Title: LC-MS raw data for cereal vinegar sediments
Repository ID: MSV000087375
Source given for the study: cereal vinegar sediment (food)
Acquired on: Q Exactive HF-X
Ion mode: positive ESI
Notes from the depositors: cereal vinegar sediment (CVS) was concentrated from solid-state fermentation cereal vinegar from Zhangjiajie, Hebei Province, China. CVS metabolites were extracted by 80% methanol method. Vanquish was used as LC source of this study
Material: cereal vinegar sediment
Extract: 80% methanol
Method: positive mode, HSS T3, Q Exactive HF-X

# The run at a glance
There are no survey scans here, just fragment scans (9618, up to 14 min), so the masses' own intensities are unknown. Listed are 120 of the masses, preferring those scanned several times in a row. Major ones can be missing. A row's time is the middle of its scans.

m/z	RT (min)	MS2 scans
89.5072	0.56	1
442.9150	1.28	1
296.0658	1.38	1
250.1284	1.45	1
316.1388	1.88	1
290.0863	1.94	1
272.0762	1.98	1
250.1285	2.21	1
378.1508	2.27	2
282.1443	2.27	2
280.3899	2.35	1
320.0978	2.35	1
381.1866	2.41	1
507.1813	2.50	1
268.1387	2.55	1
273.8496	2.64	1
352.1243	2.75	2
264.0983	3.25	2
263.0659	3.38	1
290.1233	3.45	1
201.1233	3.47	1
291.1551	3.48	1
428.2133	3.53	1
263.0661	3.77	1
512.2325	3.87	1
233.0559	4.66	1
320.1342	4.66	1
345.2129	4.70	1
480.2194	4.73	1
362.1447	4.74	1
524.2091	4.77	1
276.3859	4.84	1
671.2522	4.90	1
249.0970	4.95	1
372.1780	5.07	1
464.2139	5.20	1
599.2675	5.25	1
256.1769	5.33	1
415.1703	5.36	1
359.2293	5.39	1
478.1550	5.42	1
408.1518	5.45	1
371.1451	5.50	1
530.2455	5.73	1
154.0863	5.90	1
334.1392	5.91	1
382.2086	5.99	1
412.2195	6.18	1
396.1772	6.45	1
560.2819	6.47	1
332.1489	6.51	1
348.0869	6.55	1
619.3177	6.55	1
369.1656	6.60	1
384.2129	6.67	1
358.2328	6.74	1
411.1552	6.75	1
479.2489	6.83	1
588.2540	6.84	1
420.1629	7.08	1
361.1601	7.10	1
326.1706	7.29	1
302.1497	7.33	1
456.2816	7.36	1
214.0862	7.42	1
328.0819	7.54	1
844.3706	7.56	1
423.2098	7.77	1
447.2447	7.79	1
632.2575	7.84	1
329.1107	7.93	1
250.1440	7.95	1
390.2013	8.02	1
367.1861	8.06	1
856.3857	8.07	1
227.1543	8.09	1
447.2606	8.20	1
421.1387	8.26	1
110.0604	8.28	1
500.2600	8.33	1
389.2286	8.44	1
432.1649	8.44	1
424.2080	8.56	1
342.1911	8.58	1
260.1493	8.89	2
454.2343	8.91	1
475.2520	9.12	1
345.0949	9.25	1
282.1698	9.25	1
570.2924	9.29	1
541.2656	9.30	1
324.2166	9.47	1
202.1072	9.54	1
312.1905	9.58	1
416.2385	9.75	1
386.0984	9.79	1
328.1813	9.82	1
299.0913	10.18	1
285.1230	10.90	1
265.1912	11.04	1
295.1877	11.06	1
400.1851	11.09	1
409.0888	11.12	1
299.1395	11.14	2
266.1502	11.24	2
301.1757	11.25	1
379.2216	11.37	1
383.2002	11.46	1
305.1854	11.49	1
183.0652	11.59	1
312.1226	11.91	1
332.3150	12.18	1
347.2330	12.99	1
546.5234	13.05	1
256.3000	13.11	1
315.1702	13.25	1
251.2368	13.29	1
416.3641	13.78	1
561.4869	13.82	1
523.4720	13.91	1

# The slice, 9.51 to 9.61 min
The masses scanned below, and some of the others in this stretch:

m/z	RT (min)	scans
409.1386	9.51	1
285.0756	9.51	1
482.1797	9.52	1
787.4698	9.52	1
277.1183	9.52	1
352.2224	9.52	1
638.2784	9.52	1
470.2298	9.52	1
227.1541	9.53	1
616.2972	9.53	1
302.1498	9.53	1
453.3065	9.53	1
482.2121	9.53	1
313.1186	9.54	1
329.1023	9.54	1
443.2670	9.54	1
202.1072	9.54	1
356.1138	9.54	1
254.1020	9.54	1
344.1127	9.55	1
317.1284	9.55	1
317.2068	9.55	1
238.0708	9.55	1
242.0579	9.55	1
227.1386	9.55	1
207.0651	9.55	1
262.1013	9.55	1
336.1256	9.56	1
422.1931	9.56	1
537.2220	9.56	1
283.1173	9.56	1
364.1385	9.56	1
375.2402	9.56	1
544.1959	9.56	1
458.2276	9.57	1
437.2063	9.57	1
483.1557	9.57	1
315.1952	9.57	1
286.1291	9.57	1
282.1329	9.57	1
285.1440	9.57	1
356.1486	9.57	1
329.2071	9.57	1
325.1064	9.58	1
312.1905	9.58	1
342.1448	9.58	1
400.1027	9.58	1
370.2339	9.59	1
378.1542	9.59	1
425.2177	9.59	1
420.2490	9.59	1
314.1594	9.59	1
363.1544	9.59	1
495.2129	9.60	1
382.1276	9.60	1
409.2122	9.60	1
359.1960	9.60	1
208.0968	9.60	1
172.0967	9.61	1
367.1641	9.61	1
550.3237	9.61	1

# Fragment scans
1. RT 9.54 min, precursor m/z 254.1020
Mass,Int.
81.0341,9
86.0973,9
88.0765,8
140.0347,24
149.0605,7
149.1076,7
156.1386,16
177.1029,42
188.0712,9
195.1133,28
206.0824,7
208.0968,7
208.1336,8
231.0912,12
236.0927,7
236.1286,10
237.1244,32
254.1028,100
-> Losses from the precursor: H2O to 236.0927, CH2O2 to 208.0968. Ion formula C12H16NO5+; adduct and structure open. This ion alone may not settle the call.

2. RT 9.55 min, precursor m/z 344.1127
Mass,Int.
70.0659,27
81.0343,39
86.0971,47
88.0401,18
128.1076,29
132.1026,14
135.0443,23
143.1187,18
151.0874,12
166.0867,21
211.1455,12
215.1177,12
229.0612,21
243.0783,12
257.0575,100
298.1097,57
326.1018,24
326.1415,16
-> Losses from the precursor: CH2O2 to 298.1097. Fragment formulas: 298.1097 C17H16NO4+, 166.0867 C9H12NO2+, 135.0443 C8H7O2+, 88.0401 C3H6NO2+, 81.0343 C5H5O+, 70.0659 C4H8N+. Best ion formula, uncertain: C18H18NO6+.

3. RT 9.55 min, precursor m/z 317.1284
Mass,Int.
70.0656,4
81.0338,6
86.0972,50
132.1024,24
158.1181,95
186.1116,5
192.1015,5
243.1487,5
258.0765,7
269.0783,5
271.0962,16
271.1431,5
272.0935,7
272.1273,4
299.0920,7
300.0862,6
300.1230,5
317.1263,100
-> Low-mass fragments fit 158.1181 C8H16NO2+, 132.1024 C6H14NO2+, 86.0972 C5H12N+, 81.0338 C5H5O+. Commonly read as 86.0972 (leucine or isoleucine immonium), though other structures fit. Ranked ion formulas (unconfirmed): C20H17N2O2+, score 0.36.

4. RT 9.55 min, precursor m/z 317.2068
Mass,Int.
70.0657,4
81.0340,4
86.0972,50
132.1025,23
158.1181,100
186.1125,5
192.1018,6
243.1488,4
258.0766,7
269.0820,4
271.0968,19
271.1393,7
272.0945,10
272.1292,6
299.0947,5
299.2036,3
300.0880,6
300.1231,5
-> Likely formula C15H28N2O5 ([M+H]+, ion C15H29N2O5+). Class: Carboxylic acids and derivatives.

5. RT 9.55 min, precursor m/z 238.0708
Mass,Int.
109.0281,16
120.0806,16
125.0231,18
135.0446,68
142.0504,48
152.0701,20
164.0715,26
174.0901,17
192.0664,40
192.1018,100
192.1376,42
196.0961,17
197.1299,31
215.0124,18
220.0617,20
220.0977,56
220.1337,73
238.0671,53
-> Losses from the precursor: H2O to 220.0617, CH2O2 to 192.0664, C2H2O3 to 164.0715, C3H2O3 to 152.0701. Likely formula C11H11NO5 ([M+H]+, ion C11H12NO5+).

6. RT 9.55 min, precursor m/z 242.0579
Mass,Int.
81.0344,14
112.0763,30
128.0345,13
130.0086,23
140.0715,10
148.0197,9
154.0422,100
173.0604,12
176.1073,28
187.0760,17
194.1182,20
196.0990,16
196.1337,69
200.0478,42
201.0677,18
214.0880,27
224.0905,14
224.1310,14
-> Losses from the precursor: C2H2O to 200.0478. Low-mass fragments fit 140.0715 C7H10NO2+, 128.0345 C5H6NO3+, 112.0763 C6H10NO+, 81.0344 C5H5O+.

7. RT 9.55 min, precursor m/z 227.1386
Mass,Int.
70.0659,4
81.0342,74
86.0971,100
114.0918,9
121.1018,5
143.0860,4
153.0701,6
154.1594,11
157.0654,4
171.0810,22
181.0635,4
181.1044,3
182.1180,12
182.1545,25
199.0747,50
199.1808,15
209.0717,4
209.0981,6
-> Losses from the precursor: CH3NO to 182.1180. Best ion formula, uncertain: C11H19N2O3+. This spectrum alone may not be enough to confirm it.
Candidates for C11H18N2O3 [M+H]+, with the chance of each:
cyclo(L-Leu-L-4-Hyp), CC(C)CC1NC(=O)C2CC(O)CN2C1=O (0.10)
CC(C)CC1NC(=O)C2C(O)CCN2C1=O (0.08)
CCC(C)C1NC(=O)C2CC(O)CN2C1=O (0.04)
CCC(C)C1NC(=O)C2C(O)CCN2C1=O (0.03)
none of these (0.75)

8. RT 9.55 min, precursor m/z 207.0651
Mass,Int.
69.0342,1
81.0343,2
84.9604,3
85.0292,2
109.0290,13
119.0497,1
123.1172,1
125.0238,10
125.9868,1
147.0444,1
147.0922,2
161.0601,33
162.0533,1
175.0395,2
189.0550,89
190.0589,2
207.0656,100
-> Fragments: 189.0550 C11H9O3+, 161.0601 C10H9O2+. Likely formula C11H10O4 ([M+H]+, ion C11H11O4+).

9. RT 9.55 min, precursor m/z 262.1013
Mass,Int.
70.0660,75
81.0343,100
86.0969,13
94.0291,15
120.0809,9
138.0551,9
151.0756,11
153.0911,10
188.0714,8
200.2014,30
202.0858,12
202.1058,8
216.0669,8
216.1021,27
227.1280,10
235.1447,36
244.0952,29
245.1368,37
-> Low-mass fragments fit 120.0809 C8H10N+, 94.0291 C5H4NO+, 81.0343 C5H5O+, 70.0660 C4H8N+. Commonly read as 70.0660 (proline immonium), though other structures fit.

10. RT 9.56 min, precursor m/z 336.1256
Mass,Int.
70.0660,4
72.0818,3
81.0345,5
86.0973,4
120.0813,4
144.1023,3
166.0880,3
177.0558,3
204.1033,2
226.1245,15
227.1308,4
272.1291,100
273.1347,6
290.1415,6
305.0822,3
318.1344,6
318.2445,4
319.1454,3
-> Ranked ion formulas (unconfirmed): C17H22NO4S+, score 0.55. If right, neutral C17H21NO4S, [M+H]+. Assuming C17H22NO4S+: fragments: 272.1291 C16H18NO3+, 226.1245 C15H16NO+, 120.0813 C8H10N+, 81.0345 C5H5O+.

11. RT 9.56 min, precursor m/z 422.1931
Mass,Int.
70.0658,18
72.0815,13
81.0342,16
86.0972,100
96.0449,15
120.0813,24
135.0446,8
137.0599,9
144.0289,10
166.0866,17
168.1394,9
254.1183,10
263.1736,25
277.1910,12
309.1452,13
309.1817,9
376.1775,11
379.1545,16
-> Low-mass fragments fit 120.0813 C8H10N+, 96.0449 C5H6NO+, 86.0972 C5H12N+, 81.0342 C5H5O+, 70.0658 C4H8N+. Commonly read as 120.0813 (phenylalanine immonium), 86.0972 (leucine or isoleucine immonium), 70.0658 (proline immonium), though other structures fit.

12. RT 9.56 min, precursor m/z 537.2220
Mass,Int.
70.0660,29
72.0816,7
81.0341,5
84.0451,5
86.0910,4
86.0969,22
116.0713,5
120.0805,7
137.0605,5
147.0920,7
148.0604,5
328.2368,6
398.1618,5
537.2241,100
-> Low-mass fragments fit 147.0920 C9H11N2+, 116.0713 C5H10NO2+, 86.0969 C5H12N+, 72.0816 C4H10N+, 70.0660 C4H8N+. Commonly read as 86.0969 (leucine or isoleucine immonium), 70.0660 (proline immonium), though other structures fit. Ranked ion formulas (unconfirmed): C21H37N4O10S+, score 0.09.

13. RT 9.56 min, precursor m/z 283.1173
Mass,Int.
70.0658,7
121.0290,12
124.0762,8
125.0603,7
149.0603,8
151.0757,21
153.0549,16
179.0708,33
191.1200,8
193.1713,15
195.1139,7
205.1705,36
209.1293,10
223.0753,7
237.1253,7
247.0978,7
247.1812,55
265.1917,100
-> Losses from the precursor: C5H8O4 to 151.0757. Best ion formula, uncertain: C14H19O6+. This spectrum alone may not be enough to confirm it.

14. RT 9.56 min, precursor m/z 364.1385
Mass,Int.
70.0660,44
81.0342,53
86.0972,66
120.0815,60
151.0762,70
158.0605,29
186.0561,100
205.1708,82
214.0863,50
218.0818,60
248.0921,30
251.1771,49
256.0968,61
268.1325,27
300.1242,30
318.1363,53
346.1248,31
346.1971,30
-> Losses from the precursor: CH2O2 + H2O to 300.1242, C6H10O4 to 218.0818. Likely formula C18H21NO7 ([M+H]+, ion C18H22NO7+).

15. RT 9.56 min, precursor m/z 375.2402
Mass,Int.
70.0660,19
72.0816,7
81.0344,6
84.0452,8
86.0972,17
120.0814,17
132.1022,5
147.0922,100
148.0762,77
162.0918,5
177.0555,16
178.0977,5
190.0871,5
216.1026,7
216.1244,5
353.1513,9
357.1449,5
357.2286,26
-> Low-mass fragments fit 147.0922 C9H11N2+, 120.0814 C8H10N+, 86.0972 C5H12N+, 84.0452 C4H6NO+, 70.0660 C4H8N+. Commonly read as 120.0814 (phenylalanine immonium), 86.0972 (leucine or isoleucine immonium), 70.0660 (proline immonium), though other structures fit. Ranked ion formulas (unconfirmed): C20H31N4O3+, score 0.42.

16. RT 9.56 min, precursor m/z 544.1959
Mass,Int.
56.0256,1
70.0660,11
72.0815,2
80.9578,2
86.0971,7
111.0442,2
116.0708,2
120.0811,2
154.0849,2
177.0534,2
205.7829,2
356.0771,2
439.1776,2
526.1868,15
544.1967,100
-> Losses from the precursor: H2O to 526.1868. Low-mass fragments fit 120.0811 C8H10N+, 116.0708 C5H10NO2+, 86.0971 C5H12N+, 72.0815 C4H10N+, 70.0660 C4H8N+. Commonly read as 86.0971 (leucine or isoleucine immonium), 70.0660 (proline immonium), though other structures fit. Ranked ion formulas (unconfirmed): C29H31NNaO8+, score 0.33.

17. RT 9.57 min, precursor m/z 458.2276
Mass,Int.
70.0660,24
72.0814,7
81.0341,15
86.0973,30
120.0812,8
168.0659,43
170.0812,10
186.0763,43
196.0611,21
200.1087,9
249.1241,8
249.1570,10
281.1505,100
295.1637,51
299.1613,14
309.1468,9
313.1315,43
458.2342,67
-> Low-mass fragments fit 120.0812 C8H10N+, 86.0973 C5H12N+, 81.0341 C5H5O+, 72.0814 C4H10N+, 70.0660 C4H8N+. Commonly read as 86.0973 (leucine or isoleucine immonium), 70.0660 (proline immonium), though other structures fit.

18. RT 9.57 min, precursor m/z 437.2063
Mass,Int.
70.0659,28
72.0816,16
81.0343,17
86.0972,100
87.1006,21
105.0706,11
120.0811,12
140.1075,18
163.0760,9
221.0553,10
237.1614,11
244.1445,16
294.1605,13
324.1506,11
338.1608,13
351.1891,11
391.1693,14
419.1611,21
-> Low-mass fragments fit 140.1075 C8H14NO+, 86.0972 C5H12N+, 81.0343 C5H5O+, 72.0816 C4H10N+, 70.0659 C4H8N+. Commonly read as 86.0972 (leucine or isoleucine immonium), 70.0659 (proline immonium), though other structures fit.

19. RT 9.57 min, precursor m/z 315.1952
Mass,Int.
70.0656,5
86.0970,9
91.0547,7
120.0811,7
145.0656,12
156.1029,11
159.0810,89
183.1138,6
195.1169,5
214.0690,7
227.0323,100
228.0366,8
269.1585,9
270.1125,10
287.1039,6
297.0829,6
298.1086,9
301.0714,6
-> Low-mass fragments fit 120.0811 C8H10N+, 91.0547 C7H7+, 86.0970 C5H12N+.

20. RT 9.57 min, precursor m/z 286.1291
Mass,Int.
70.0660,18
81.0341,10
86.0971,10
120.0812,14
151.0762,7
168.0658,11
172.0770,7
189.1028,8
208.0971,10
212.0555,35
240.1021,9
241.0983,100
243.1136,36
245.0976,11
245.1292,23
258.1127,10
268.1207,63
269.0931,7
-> Losses from the precursor: H2O to 268.1207. Low-mass fragments fit 151.0762 C9H11O2+, 120.0812 C8H10N+, 86.0971 C5H12N+, 81.0341 C5H5O+, 70.0660 C4H8N+. Commonly read as 70.0660 (proline immonium), though other structures fit.

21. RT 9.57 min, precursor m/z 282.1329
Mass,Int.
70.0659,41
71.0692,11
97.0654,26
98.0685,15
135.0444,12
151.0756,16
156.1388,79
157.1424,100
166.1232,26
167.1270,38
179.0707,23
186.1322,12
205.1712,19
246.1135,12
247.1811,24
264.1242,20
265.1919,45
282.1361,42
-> Losses from the precursor: H2O to 264.1242, 2 H2O to 246.1135. Best ion formula, uncertain: C14H20NO5+.

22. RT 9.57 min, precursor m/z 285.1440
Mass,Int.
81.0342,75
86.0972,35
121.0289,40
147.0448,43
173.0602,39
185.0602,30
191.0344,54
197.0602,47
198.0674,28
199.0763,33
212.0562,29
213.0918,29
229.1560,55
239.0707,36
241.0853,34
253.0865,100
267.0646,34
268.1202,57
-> Probably not a sample metabolite as such: calcium adduct ion, CaC13H27NOS+.

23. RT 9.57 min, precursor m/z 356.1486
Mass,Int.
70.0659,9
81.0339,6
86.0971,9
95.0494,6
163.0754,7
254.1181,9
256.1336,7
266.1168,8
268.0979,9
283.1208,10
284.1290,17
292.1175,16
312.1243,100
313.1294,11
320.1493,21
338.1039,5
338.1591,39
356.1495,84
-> Low-mass fragments fit 95.0494 C6H7O+, 86.0971 C5H12N+, 81.0339 C5H5O+, 70.0659 C4H8N+.

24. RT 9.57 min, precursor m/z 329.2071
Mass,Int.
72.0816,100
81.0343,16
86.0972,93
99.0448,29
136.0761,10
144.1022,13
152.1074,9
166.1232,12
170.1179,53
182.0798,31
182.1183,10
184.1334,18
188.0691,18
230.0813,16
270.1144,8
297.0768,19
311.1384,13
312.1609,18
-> Likely formula C16H28N2O5 ([M+H]+, ion C16H29N2O5+).

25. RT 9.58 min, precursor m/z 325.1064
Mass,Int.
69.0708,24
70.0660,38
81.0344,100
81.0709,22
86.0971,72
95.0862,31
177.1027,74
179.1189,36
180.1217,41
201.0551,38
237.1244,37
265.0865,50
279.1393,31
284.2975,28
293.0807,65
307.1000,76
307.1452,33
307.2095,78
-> Losses from the precursor: CH4O to 293.0807, C2H4O2 to 265.0865. Low-mass fragments fit 95.0862 C7H11+, 86.0971 C5H12N+, 81.0344 C5H5O+, 70.0660 C4H8N+, 69.0708 C5H9+. Commonly read as 86.0971 (leucine or isoleucine immonium), 70.0660 (proline immonium), though other structures fit.

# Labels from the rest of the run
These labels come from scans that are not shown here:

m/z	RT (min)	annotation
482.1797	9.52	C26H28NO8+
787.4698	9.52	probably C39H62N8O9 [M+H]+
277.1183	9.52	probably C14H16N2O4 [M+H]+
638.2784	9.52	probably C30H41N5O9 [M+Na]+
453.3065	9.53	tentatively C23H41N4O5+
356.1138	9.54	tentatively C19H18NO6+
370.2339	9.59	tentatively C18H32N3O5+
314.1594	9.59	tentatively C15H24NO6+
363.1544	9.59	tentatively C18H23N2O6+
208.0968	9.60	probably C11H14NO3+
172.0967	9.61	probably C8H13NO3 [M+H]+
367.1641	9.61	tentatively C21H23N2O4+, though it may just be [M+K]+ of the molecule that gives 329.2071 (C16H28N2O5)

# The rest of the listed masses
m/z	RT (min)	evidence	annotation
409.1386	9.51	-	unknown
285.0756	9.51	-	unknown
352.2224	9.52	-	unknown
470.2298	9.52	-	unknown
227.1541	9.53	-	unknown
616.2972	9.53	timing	probably [M+H]+ of the molecule that gives 638.2784 (C30H41N5O9)
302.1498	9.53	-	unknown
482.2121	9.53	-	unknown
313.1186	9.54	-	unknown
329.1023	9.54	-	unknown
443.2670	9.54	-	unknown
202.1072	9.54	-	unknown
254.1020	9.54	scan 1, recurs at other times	probably C12H16NO5+ (perhaps background, or a peak's tail)
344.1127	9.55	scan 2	tentatively C18H18NO6+
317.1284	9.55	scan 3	unknown
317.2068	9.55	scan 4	probably C15H28N2O5 [M+H]+
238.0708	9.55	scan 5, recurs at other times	probably C11H11NO5 [M+H]+ (perhaps background, or a peak's tail)
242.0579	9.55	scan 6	unknown
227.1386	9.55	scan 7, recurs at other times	tentatively C11H19N2O3+ (perhaps background, or a peak's tail)
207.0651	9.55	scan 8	probably C11H10O4 [M+H]+
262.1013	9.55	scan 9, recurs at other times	unknown (perhaps background, or a peak's tail)
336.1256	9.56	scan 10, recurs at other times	unknown (perhaps background, or a peak's tail)
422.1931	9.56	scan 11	unknown
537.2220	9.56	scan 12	unknown
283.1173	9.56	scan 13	tentatively C14H19O6+
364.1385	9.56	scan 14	probably C18H21NO7 [M+H]+
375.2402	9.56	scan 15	unknown
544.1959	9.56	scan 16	unknown
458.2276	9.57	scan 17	unknown
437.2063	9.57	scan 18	unknown
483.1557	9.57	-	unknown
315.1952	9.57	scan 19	unknown
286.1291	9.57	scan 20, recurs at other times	unknown (perhaps background, or a peak's tail)
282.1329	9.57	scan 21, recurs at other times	tentatively C14H20NO5+ (perhaps background, or a peak's tail)
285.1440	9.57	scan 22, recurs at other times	probably a calcium adduct ion (perhaps background, or a peak's tail)
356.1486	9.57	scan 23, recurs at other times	unknown (perhaps background, or a peak's tail)
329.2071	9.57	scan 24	probably C16H28N2O5 [M+H]+
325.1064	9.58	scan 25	unknown
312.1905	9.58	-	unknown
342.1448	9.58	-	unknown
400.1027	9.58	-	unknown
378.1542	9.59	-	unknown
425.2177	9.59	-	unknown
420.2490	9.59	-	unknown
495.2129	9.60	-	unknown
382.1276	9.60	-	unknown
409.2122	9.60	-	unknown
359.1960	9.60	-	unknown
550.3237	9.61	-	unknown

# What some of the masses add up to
- At 9.52 min, 2 masses probably come from one molecule, C30H41N5O9: 638.2784 [M+Na]+ and 616.2972 [M+H]+.